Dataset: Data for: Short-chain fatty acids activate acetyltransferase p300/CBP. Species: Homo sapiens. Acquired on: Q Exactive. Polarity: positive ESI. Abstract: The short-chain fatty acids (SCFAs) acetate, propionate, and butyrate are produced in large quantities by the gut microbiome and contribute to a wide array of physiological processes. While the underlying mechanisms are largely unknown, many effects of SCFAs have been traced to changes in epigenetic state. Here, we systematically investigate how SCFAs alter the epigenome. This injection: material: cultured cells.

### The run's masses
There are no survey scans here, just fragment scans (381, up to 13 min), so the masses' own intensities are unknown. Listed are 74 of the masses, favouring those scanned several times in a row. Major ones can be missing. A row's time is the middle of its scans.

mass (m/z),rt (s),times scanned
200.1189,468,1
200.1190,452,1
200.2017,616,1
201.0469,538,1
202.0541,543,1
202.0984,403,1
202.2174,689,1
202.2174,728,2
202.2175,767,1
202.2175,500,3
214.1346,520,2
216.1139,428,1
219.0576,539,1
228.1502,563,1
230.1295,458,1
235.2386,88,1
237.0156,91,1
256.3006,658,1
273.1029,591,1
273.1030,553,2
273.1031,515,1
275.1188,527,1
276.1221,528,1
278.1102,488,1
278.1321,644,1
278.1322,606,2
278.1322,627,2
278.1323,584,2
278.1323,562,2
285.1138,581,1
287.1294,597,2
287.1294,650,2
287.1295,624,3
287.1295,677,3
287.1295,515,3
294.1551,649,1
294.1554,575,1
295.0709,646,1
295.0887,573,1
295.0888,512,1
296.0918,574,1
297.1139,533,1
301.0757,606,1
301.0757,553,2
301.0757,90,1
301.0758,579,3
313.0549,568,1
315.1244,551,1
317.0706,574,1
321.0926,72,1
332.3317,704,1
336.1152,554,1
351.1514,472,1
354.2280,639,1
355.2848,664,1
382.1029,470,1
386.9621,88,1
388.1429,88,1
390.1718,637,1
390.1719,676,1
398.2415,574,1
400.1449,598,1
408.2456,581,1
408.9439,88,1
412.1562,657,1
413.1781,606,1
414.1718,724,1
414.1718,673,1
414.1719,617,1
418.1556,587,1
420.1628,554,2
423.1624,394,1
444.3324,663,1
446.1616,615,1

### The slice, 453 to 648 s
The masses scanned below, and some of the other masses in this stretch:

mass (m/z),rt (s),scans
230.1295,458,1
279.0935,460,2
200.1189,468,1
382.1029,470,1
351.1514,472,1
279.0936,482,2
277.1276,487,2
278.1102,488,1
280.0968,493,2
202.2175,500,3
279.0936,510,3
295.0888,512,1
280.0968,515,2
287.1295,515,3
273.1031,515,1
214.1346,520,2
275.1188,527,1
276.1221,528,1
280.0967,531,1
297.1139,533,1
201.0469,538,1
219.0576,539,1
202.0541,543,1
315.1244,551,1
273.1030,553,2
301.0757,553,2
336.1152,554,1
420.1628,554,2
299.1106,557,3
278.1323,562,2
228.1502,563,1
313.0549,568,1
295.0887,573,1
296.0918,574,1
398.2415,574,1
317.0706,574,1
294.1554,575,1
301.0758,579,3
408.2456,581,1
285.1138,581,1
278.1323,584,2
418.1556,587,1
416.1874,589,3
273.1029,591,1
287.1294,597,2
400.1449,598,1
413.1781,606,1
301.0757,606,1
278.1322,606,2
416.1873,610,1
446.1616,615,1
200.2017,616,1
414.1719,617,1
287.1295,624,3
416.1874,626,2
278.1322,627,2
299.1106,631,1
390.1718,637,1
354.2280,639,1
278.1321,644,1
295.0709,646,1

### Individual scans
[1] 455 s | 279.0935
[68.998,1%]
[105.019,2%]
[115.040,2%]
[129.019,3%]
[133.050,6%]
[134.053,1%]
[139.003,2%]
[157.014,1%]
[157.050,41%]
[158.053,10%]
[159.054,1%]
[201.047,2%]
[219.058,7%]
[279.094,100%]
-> Tentative composition C18H16OP+.

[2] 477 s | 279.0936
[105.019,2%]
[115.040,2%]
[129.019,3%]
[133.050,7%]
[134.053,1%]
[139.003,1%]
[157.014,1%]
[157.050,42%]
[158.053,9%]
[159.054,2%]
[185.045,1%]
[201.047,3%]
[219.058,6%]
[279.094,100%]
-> Tentative composition C18H16OP+.

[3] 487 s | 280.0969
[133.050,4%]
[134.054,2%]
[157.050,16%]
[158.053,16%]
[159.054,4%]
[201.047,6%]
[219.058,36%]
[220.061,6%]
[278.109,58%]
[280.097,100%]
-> Tentative composition C18H16OP+. What was isolated is the M+1 isotope of that ion.

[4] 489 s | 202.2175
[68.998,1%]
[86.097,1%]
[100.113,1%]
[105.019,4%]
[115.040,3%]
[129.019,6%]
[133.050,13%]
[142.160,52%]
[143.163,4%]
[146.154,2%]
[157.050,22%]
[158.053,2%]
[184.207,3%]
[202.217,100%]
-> Likely formula C12H27NO ([M+H]+, ion C12H28NO+). This scan alone may not settle the call. Estimated probability 0.84.
Peak formulas, by exact mass: 142.160 C9H20N+ (loss of C3H8O); 146.154 C8H20NO+ (loss of C4H8); 184.207 C12H26N+ (loss of H2O); 202.217 C12H28NO+ (precursor)
Structure candidates for C12H27NO [M+H]+, most likely first: 4-(dibutylamino)butan-2-ol, CCCCN(CCCC)CCC(C)O (in silico): 0.12; 1-(dibutylamino)butan-2-ol, CCCCN(CCCC)CC(O)CC: 0.04; something else: 0.84

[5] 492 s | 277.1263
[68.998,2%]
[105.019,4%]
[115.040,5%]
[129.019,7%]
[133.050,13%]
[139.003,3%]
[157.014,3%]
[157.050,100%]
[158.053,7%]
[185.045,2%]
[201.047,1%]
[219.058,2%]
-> Tentative formulas, best first: C10H22NaO7+, score 0.64. If right, neutral C10H22O7, [M+Na]+. If C10H22NaO7+: peaks explained: 115.040 C5H7O3+, 105.019 C3H5O4+. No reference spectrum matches.

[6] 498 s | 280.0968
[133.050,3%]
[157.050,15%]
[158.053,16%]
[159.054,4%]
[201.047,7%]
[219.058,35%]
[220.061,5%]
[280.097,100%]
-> Tentative composition C18H16OP+. What was isolated is the M+1 isotope of that ion.

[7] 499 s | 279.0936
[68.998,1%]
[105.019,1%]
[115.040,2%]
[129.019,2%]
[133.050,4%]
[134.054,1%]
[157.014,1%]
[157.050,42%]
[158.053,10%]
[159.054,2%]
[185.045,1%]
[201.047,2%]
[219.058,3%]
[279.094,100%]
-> Tentative composition C18H16OP+.

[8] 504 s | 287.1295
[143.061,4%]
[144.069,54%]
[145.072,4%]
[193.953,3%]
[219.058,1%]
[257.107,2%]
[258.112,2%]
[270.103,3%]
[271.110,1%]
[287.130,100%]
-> Tentative composition C18H15N4+. Estimated probability 0.64.
Peak formulas, by exact mass: 143.061 C9H7N2+ (loss of C9H8N2); 144.069 C9H8N2+•; 270.103 C18H12N3+ (loss of NH3); 287.130 C18H15N4+ (precursor)

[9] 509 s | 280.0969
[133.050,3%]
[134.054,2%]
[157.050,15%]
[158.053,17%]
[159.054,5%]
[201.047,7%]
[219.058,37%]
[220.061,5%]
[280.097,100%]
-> Tentative composition C18H16OP+. What was isolated is the M+1 isotope of that ion.

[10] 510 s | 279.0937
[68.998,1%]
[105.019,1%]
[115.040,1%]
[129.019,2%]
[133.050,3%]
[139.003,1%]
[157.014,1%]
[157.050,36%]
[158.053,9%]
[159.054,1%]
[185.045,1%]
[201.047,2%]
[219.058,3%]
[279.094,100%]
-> Tentative composition C18H16OP+.

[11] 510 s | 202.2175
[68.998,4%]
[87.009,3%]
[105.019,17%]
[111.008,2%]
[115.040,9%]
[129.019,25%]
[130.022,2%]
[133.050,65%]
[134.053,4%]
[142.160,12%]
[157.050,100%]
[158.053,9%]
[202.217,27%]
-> Tentative composition C12H28NO+. This spectrum alone may not be enough to confirm it. Some main peaks are unassigned, so the spectrum may be mixed.

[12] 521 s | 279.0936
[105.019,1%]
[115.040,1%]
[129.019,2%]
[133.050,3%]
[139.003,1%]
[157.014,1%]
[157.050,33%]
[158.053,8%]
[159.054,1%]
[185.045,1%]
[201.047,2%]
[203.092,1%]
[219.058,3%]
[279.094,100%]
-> Tentative composition C18H16OP+.

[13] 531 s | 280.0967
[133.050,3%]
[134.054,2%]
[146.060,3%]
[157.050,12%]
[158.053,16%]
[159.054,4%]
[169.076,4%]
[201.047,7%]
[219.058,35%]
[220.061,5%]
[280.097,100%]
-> Tentative composition C18H16OP+. What was isolated is the M+1 isotope of that ion.

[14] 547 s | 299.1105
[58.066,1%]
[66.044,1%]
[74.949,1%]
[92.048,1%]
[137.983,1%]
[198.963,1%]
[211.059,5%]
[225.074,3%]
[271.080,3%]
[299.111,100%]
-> Likely Triethyl citrate, CCOC(=O)CC(O)(CC(=O)OCC)C(=O)OCC (C12H20O7, [M+Na]+). Estimated probability 0.89.
Peak formulas, by exact mass: 211.059 C8H12NaO5+ (loss of C4H8O2); 225.074 C9H14NaO5+ (loss of C3H6O2); 271.080 C10H16NaO7+ (loss of C2H4); 299.111 C12H20NaO7+ (precursor)
Structure candidates for C12H20O7 [M+Na]+, most likely first: Triethyl citrate, CCOC(=O)CC(O)(CC(=O)OCC)C(=O)OCC: 0.89; something else: 0.11

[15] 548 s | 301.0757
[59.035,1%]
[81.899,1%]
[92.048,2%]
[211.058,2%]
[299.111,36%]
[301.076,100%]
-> Tentative composition C18H15NaOP+. This ion alone may not settle the call.

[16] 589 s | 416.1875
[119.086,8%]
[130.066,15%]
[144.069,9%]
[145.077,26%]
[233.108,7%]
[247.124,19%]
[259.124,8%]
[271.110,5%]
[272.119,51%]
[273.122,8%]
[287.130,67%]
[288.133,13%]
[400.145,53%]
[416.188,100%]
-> Fragments with one fitting formula: 145.077 C9H9N2+, 130.066 C9H8N+, 119.086 C9H11+. Possible markers: 130.066 (indole methylene). Formula: undetermined. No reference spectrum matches.

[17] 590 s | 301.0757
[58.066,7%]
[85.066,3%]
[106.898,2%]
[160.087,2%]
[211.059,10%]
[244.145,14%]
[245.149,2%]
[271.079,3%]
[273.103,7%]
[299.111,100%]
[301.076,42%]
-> Tentative composition C18H15NaOP+. This ion alone may not settle the call. Some main peaks are unassigned, so the spectrum may be mixed.

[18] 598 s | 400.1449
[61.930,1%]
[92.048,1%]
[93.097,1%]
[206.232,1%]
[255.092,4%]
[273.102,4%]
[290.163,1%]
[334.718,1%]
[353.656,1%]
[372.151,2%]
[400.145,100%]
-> Precursor loses CO to 372.151. Formula: undetermined. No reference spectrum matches.

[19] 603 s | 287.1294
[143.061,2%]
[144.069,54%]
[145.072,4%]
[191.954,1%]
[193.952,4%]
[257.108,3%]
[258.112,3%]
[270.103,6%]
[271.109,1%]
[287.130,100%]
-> Tentative composition C18H15N4+. Estimated probability 0.64.
Peak formulas, by exact mass: 143.061 C9H7N2+ (loss of C9H8N2); 144.069 C9H8N2+•; 270.103 C18H12N3+ (loss of NH3); 287.130 C18H15N4+ (precursor)

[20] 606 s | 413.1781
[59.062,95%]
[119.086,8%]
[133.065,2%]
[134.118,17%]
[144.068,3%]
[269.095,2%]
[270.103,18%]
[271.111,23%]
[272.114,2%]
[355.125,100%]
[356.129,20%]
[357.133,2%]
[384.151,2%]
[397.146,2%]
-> Fragments with one fitting formula: 134.118 C6H16NO2+, 119.086 C9H11+. Formula: undetermined. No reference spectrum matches.

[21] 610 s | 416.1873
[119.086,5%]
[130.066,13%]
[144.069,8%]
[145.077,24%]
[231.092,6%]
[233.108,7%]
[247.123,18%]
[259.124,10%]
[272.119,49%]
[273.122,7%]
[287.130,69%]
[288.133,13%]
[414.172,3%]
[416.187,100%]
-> Fragments with one fitting formula: 145.077 C9H9N2+, 130.066 C9H8N+, 119.086 C9H11+. Possible markers: 130.066 (indole methylene). Formula: undetermined. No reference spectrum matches.

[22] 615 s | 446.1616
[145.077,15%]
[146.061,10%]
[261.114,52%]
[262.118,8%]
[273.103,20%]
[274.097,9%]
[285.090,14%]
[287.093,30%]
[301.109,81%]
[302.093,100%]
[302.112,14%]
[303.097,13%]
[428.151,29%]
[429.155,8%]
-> Precursor loses H2O to 428.151. Fragments with one fitting formula: 145.077 C9H9N2+. Formula: undetermined. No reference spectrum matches.

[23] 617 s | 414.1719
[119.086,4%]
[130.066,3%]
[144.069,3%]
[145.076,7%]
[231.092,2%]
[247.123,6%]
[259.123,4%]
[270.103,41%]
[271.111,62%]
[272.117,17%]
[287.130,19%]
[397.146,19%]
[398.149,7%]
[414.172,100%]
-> Precursor loses NH3 to 397.146. Tentative formulas, best first: C24H26ClN3Na+, score 0.70. If right, neutral C24H26ClN3, [M+Na]+. If C24H26ClN3Na+: peaks explained: 397.146 C24H23ClN2Na+, 287.130 C15H21ClN2Na+, 145.076 C9H9N2+, 130.066 C9H8N+, 119.086 C9H11+. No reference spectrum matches.

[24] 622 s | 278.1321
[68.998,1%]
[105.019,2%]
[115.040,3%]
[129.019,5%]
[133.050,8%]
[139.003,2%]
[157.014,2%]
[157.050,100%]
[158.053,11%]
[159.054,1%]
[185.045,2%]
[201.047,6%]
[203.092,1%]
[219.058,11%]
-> Likely Triethyl citrate, CCOC(=O)CC(O)(CC(=O)OCC)C(=O)OCC (C12H20O7, [M+H]+). What was isolated is the M+1 isotope of that ion. Estimated probability 0.86.

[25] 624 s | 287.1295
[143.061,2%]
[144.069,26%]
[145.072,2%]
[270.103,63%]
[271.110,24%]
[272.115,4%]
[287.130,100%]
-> Tentative composition C18H15N4+. Estimated probability 0.67.
Peak formulas, by exact mass: 144.069 C9H8N2+•; 270.103 C18H12N3+ (loss of NH3); 287.130 C18H15N4+ (precursor)
Structure candidates for C18H14N4 [M+H]+, most likely first: Nc1ccc(-c2ccc(N)c3cccnc23)c2ncccc12 (in silico): 0.11; something else: 0.89

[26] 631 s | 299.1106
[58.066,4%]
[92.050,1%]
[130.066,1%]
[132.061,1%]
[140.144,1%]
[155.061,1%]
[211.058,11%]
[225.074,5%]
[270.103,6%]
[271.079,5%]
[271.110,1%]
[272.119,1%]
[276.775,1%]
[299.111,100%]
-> Triethyl citrate, CCOC(=O)CC(O)(CC(=O)OCC)C(=O)OCC; C12H20O7, [M+Na]+. No standard was run.

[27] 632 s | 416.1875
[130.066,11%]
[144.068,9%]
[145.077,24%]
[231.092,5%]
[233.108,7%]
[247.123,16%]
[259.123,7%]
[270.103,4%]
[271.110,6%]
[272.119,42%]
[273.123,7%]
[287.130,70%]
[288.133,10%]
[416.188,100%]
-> Fragments with one fitting formula: 145.077 C9H9N2+, 130.066 C9H8N+. Possible markers: 130.066 (indole methylene). Formula: undetermined. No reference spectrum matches.

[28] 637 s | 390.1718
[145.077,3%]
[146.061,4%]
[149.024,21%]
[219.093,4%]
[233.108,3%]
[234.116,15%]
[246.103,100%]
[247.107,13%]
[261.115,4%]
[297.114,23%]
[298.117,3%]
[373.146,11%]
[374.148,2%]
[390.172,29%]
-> Tentative composition C25H20N5+. Estimated probability 0.66.
Peak formulas, by exact mass: 234.116 C16H14N2+•; 246.103 C16H12N3+ (loss of C9H8N2); 297.114 C19H13N4+ (loss of C6H7N); 373.146 C25H17N4+ (loss of NH3); 390.172 C25H20N5+ (precursor)

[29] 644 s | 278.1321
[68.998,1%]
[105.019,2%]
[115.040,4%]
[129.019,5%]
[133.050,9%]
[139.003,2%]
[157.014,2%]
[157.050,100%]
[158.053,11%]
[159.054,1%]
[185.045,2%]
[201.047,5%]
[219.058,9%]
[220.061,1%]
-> Likely Triethyl citrate, CCOC(=O)CC(O)(CC(=O)OCC)C(=O)OCC (C12H20O7, [M+H]+). What was isolated is the M+1 isotope of that ion. Estimated probability 0.86.

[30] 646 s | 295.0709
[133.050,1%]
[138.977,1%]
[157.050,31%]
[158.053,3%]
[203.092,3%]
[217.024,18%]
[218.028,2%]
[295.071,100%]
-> Tentative composition C18H16PS+.

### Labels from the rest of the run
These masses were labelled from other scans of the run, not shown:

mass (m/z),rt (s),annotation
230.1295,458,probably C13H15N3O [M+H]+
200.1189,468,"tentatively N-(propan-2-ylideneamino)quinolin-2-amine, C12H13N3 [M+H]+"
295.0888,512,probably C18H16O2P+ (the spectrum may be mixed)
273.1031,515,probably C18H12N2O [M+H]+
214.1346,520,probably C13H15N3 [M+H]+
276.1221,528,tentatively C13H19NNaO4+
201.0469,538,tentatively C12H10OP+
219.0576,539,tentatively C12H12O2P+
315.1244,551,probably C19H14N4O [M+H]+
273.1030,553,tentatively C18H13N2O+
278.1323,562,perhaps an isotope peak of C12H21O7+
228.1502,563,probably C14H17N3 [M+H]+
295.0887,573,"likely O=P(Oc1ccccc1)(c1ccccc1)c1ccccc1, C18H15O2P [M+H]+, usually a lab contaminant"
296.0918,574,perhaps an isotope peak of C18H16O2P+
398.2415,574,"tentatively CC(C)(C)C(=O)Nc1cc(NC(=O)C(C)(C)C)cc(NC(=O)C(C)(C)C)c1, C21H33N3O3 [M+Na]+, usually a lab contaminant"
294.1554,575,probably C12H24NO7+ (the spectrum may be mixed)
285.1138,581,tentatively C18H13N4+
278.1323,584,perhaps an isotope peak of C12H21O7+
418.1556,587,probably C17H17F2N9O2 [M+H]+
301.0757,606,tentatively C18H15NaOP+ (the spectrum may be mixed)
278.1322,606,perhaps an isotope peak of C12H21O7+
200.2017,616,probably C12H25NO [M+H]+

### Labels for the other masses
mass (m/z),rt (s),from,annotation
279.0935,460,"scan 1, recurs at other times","tentatively C18H16OP+ (perhaps background, or a peak's tail)"
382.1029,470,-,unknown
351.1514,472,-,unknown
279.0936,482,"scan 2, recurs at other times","tentatively C18H16OP+ (perhaps background, or a peak's tail)"
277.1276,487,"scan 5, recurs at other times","unknown (perhaps background, or a peak's tail)"
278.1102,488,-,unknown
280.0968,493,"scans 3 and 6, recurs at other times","perhaps an isotope peak of C18H16OP+ (perhaps background, or a peak's tail)"
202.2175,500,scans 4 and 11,probably C12H27NO [M+H]+
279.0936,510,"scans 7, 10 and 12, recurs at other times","tentatively C18H16OP+ (perhaps background, or a peak's tail)"
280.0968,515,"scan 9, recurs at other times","perhaps an isotope peak of C18H16OP+ (perhaps background, or a peak's tail)"
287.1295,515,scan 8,tentatively C18H15N4+
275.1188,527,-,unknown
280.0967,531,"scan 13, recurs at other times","perhaps an isotope peak of C18H16OP+ (perhaps background, or a peak's tail)"
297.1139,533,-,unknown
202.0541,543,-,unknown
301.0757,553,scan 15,tentatively C18H15NaOP+
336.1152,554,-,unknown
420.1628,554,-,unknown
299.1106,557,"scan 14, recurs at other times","likely Triethyl citrate, C12H20O7 [M+Na]+, usually a lab contaminant (perhaps background, or a peak's tail)"
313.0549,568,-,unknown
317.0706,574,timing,"probably [M+Na]+ of the molecule that gives 295.0887 (likely O=P(Oc1ccccc1)(c1ccccc1)c1ccccc1), usually a lab contaminant"
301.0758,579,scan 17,tentatively C18H15NaOP+ (the spectrum may be mixed)
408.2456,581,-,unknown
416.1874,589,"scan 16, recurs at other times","unknown (perhaps background, or a peak's tail)"
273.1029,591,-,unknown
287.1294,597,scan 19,tentatively C18H15N4+
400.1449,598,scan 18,unknown
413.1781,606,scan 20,unknown
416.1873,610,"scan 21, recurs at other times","unknown (perhaps background, or a peak's tail)"
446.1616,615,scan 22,unknown
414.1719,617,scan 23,unknown
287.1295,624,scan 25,tentatively C18H15N4+
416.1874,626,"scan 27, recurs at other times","unknown (perhaps background, or a peak's tail)"
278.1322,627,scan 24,perhaps an isotope peak of C12H21O7+
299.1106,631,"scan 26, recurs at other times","likely Triethyl citrate, C12H20O7 [M+Na]+, usually a lab contaminant (perhaps background, or a peak's tail)"
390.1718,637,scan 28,tentatively C25H20N5+
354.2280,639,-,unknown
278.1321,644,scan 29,perhaps an isotope peak of C12H21O7+
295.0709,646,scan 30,tentatively C18H16PS+

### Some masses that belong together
- At 573 s, 2 masses probably come from one molecule, likely O=P(Oc1ccccc1)(c1ccccc1)c1ccccc1 (C18H15O2P), usually a lab contaminant: 295.0887 [M+H]+ and 317.0706 [M+Na]+.